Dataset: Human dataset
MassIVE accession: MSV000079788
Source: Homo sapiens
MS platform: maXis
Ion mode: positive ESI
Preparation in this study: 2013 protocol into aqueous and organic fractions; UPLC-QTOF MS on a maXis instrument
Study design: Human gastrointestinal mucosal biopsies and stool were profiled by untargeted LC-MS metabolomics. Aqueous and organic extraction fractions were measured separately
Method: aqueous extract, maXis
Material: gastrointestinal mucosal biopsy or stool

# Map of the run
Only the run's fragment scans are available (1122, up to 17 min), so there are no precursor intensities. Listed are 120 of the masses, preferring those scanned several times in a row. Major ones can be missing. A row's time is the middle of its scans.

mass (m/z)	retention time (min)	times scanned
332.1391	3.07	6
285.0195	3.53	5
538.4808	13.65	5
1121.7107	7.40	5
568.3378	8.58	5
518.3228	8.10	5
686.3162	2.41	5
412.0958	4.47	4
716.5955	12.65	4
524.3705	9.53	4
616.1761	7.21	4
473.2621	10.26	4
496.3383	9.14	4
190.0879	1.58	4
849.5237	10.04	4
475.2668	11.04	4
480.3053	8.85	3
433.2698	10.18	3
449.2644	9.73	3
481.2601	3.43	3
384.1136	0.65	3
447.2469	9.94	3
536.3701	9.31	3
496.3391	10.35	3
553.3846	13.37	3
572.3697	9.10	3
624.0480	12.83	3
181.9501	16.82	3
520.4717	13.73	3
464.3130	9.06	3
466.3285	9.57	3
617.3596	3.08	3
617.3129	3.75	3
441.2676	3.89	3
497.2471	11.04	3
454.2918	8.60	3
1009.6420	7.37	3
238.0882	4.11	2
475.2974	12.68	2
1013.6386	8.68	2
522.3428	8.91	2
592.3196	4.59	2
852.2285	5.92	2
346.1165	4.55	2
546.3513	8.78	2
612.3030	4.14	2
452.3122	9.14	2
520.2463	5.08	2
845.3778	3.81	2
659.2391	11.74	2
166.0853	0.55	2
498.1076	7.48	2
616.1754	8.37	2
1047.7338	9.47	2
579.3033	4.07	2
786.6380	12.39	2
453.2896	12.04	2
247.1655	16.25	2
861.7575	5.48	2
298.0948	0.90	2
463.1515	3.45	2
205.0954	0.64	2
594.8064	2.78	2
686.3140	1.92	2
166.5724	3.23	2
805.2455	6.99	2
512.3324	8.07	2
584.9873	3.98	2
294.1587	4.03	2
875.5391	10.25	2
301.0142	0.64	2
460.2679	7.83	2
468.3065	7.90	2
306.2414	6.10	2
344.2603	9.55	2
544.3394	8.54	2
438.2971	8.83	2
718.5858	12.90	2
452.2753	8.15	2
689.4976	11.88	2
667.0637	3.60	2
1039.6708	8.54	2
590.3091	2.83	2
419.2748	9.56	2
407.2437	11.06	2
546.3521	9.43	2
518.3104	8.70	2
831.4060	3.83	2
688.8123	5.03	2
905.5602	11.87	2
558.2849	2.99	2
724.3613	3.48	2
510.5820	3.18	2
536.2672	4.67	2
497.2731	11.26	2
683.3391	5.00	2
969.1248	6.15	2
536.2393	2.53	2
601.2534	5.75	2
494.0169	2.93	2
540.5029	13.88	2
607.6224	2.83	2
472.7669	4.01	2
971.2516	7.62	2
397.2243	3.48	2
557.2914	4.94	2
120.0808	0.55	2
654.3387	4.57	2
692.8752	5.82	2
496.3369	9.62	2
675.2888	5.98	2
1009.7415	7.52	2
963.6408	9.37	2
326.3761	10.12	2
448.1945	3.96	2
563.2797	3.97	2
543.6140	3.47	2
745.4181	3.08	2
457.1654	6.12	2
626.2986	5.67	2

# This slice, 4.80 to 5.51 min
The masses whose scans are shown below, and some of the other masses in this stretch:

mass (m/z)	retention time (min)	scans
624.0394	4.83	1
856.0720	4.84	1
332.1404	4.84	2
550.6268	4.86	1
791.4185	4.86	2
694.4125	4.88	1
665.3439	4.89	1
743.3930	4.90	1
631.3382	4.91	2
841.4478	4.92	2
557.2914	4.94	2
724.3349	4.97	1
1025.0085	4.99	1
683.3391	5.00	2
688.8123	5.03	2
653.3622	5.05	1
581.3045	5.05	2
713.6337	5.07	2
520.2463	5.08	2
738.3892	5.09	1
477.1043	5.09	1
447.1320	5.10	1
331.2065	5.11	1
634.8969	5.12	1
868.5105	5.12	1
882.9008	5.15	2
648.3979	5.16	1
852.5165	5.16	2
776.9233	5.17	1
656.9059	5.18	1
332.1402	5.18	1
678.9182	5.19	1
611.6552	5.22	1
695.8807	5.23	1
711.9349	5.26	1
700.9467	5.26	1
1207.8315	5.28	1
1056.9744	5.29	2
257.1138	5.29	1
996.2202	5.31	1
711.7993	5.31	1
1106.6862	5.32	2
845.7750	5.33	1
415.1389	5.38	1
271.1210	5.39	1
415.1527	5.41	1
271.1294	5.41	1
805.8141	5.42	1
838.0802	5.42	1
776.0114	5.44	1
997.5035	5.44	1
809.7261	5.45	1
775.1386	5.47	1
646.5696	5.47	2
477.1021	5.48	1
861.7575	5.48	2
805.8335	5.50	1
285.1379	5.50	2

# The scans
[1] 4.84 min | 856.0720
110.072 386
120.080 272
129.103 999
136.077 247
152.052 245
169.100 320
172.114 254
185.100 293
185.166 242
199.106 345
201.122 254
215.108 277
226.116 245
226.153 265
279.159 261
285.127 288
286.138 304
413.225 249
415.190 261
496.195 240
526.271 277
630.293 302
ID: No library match. No formula scored well.

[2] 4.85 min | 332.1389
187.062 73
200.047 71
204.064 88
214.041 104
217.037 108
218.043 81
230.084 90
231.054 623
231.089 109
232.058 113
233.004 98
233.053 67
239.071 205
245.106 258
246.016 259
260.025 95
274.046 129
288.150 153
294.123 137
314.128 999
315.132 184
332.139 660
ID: Ion C17H19FN3O3+, likely [M+H]+ of C17H18FN3O3; structure open.
Annotated peaks:
  204.064 C11H10NO3+
  214.041 C11H5FN3O+
  231.054 C12H8FN2O2+
  239.071 C15H11O3+ (C2H8FN3 lost)
  288.150 C16H19FN3O+ (CO2 lost)
  314.128 C17H17FN3O2+ (H2O lost)
  332.139 C17H19FN3O3+ (precursor)

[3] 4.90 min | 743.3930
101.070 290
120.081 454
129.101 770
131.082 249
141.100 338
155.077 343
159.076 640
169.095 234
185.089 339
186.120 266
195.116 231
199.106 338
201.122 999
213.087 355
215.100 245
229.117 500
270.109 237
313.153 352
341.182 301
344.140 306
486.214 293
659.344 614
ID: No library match. Tentative formulas, best first: C32H55N8O12+ 0.10. By mass alone: 101.070 C4H9N2O+.

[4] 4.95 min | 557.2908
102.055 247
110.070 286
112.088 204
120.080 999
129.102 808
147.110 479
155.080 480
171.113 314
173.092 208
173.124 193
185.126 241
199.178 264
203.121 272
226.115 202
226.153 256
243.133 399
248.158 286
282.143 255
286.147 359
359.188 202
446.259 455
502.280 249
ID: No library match. No formula scored well. By mass alone: 147.110 C6H15N2O2+, 102.055 C4H8NO2+.

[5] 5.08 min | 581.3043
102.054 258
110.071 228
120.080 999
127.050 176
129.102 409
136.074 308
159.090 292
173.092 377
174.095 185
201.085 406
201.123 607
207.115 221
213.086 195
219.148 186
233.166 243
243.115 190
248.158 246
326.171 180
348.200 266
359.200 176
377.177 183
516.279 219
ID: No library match. No formula scored well. By mass alone: 102.054 C4H8NO2+.

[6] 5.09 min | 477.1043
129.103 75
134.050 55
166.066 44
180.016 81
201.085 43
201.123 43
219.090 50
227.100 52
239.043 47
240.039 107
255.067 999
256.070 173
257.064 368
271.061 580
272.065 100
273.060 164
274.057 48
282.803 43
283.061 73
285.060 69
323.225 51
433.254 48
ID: [M+H]+ of C22H21ClN2O8; probably CN1C(=O)C(OC2OC(C(=O)O)C(O)C(O)C2O)N=C(c2ccccc2)c2cc(Cl)ccc21 or a near isomer.
Annotated peaks:
  201.085 C8H13N2O4+
  227.100 C10H15N2O4+
  240.039 C11H11ClNO3+
  255.067 C15H12ClN2+
  257.064 C11H13O7+
  271.061 C15H12ClN2O+

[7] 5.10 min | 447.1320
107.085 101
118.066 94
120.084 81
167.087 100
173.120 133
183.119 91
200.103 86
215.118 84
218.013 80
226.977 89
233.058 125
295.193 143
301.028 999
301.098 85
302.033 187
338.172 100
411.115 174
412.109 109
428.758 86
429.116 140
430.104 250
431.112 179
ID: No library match. Tentative formulas, best first: C19H28ClN2O6S+ 0.09. Mass differences fit NH3 to 430.104. By mass alone: 107.085 C8H11+.

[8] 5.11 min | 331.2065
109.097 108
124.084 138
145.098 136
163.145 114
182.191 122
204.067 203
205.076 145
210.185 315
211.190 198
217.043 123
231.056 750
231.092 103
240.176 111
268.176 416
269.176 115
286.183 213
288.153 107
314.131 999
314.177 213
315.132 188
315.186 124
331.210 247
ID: Ion formula probably C16H31N2O3S+. This scan alone may not settle the call.

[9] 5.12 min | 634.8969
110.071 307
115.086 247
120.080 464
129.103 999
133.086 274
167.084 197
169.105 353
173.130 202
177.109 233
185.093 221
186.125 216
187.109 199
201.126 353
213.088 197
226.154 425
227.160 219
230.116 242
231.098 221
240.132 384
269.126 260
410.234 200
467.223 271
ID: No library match. No formula scored well. By mass alone: 115.086 C5H11N2O+.

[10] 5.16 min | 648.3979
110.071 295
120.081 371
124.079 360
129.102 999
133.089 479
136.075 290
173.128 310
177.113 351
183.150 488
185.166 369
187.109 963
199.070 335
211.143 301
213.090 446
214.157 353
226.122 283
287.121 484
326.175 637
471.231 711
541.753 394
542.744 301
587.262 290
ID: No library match. No formula scored well.

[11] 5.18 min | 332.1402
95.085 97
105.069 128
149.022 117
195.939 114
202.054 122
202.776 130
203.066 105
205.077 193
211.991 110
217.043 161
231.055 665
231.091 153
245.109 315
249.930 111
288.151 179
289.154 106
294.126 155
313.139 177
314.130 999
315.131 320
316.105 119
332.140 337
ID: Ion C17H19FN3O3+, likely [M+H]+ of C17H18FN3O3; structure open. Class: Quinolines and derivatives.
Annotated peaks:
  95.085 C7H11+
  149.022 C8H5O3+
  205.077 C11H10FN2O+
  231.055 C12H8FN2O2+
  245.109 C14H14FN2O+ (C3H5NO2 lost)
  288.151 C16H19FN3O+ (CO2 lost)
  314.130 C17H17FN3O2+ (H2O lost)
  316.105 C16H15FN3O3+ (CH4 lost)
  332.140 C17H19FN3O3+ (precursor)

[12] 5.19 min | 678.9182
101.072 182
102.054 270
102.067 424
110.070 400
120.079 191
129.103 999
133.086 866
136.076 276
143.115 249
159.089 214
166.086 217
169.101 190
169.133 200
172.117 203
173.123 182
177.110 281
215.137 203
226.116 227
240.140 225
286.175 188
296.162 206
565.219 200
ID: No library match. No formula scored well. By mass alone: 169.101 C13H13+, 102.054 C4H8NO2+, 101.072 C4H9N2O+.

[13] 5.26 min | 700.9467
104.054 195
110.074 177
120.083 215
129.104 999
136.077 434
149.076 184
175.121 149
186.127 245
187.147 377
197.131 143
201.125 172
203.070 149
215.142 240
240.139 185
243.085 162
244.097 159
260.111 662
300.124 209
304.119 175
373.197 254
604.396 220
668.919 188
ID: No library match. No formula scored well. Mass differences fit CH4O to 668.919.

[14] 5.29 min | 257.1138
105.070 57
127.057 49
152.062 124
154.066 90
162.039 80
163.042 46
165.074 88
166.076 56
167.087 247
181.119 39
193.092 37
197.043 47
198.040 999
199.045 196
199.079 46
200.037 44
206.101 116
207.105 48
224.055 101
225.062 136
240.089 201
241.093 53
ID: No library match. Tentative formulas, best first: C12H21N2S2+ 0.46; C11H17N2O5+ 0.22. Mass differences fit C3H9N to 198.040. By mass alone: 105.070 C8H9+.

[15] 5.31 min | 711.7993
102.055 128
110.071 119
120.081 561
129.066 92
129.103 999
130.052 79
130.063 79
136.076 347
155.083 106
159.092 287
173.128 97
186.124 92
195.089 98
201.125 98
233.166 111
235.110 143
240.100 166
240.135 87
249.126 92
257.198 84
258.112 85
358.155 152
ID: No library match. No formula scored well. By mass alone: 102.055 C4H8NO2+.

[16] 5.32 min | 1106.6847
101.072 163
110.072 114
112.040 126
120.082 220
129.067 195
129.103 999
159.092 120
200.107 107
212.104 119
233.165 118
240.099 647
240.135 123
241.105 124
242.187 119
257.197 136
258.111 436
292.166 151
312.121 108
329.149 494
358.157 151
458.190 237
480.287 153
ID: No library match. No formula scored well. By mass alone: 112.040 C5H6NO2+, 101.072 C4H9N2O+.

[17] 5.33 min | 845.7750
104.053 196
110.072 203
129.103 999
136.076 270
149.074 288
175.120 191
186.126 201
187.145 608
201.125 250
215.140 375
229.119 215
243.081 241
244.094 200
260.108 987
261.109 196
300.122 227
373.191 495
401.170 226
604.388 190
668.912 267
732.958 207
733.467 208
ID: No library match. No formula scored well.

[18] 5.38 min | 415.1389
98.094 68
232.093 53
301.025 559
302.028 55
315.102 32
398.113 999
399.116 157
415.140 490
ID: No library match. Tentative formulas, best first: C23H19N4O4+ 0.45. Mass differences fit NH3 to 398.113. By mass alone: 98.094 C6H12N+.

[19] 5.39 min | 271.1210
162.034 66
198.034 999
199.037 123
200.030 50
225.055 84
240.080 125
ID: Likely metal adduct ion.

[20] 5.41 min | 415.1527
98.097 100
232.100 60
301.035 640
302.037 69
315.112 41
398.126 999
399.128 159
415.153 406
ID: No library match. Tentative formulas, best first: C18H27N2O7S+ 0.26. Mass differences fit NH3 to 398.126. By mass alone: 98.097 C6H12N+.

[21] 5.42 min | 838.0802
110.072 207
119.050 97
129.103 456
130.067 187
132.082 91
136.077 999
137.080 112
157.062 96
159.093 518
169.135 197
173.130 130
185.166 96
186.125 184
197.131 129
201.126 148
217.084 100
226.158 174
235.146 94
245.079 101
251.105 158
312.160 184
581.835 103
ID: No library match. No formula scored well.

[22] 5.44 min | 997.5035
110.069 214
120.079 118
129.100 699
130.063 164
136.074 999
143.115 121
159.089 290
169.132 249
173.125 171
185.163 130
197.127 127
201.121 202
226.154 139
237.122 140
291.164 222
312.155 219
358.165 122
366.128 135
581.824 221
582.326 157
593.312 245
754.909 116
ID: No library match. No formula scored well.

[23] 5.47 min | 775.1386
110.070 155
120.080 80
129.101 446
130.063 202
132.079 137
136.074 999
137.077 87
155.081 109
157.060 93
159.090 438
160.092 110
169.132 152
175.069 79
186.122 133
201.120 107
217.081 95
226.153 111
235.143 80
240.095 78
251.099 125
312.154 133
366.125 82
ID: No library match. No formula scored well.

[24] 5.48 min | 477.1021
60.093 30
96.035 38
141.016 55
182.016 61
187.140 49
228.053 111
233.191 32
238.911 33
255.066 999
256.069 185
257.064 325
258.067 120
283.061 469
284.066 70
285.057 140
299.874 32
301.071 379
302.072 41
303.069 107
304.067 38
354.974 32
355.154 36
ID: [M+H]+ of C22H21ClN2O8; a weak lead is CN1C(=O)C(OC2OC(C(=O)O)C(O)C(O)C2O)N=C(c2ccccc2)c2cc(Cl)ccc21 or something close to it. Class: Organooxygen compounds.
Annotated peaks:
  141.016 C6H5O4+
  257.064 C11H13O7+
  285.057 C12H13O8+
  301.071 C16H14ClN2O2+

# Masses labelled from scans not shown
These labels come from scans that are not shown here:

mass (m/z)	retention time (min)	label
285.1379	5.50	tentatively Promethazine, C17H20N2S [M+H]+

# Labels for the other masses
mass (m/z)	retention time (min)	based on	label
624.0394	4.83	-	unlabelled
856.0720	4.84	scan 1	unlabelled
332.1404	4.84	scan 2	probably C17H18FN3O3 [M+H]+
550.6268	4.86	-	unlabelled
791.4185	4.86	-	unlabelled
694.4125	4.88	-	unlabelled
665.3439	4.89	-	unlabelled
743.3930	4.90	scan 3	unlabelled
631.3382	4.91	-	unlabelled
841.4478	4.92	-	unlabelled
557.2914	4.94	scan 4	unlabelled
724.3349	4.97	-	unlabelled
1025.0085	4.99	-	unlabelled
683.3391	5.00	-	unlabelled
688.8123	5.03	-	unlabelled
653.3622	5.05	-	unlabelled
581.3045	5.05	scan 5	unlabelled
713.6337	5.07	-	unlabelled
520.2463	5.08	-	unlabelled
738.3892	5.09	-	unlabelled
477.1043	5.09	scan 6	likely CN1C(=O)C(OC2OC(C(=O)O)C(O)C(O)C2O)N=C(c2ccccc2)c2cc(Cl)ccc21 or an isomer, C22H21ClN2O8 [M+H]+
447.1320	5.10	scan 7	unlabelled
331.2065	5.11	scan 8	tentatively C16H31N2O3S+
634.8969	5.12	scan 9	unlabelled
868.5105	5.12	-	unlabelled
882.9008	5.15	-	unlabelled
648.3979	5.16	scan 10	unlabelled
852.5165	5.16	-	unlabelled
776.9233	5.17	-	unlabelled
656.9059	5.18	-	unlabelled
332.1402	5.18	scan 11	probably C17H18FN3O3 [M+H]+
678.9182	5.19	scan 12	unlabelled
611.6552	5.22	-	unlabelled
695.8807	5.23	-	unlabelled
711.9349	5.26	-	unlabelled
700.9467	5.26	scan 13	unlabelled
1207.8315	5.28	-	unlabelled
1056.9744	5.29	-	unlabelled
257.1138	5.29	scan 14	unlabelled
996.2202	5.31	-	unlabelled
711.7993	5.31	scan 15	unlabelled
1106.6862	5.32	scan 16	unlabelled
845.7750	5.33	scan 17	unlabelled
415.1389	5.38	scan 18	unlabelled
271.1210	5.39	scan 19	probably a metal adduct ion
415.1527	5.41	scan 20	unlabelled
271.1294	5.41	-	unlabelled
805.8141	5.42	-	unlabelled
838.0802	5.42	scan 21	unlabelled
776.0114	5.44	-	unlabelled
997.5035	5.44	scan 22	unlabelled
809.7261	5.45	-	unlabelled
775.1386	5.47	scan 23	unlabelled
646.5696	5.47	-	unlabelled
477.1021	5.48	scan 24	tentatively CN1C(=O)C(OC2OC(C(=O)O)C(O)C(O)C2O)N=C(c2ccccc2)c2cc(Cl)ccc21 or an isomer, C22H21ClN2O8 [M+H]+
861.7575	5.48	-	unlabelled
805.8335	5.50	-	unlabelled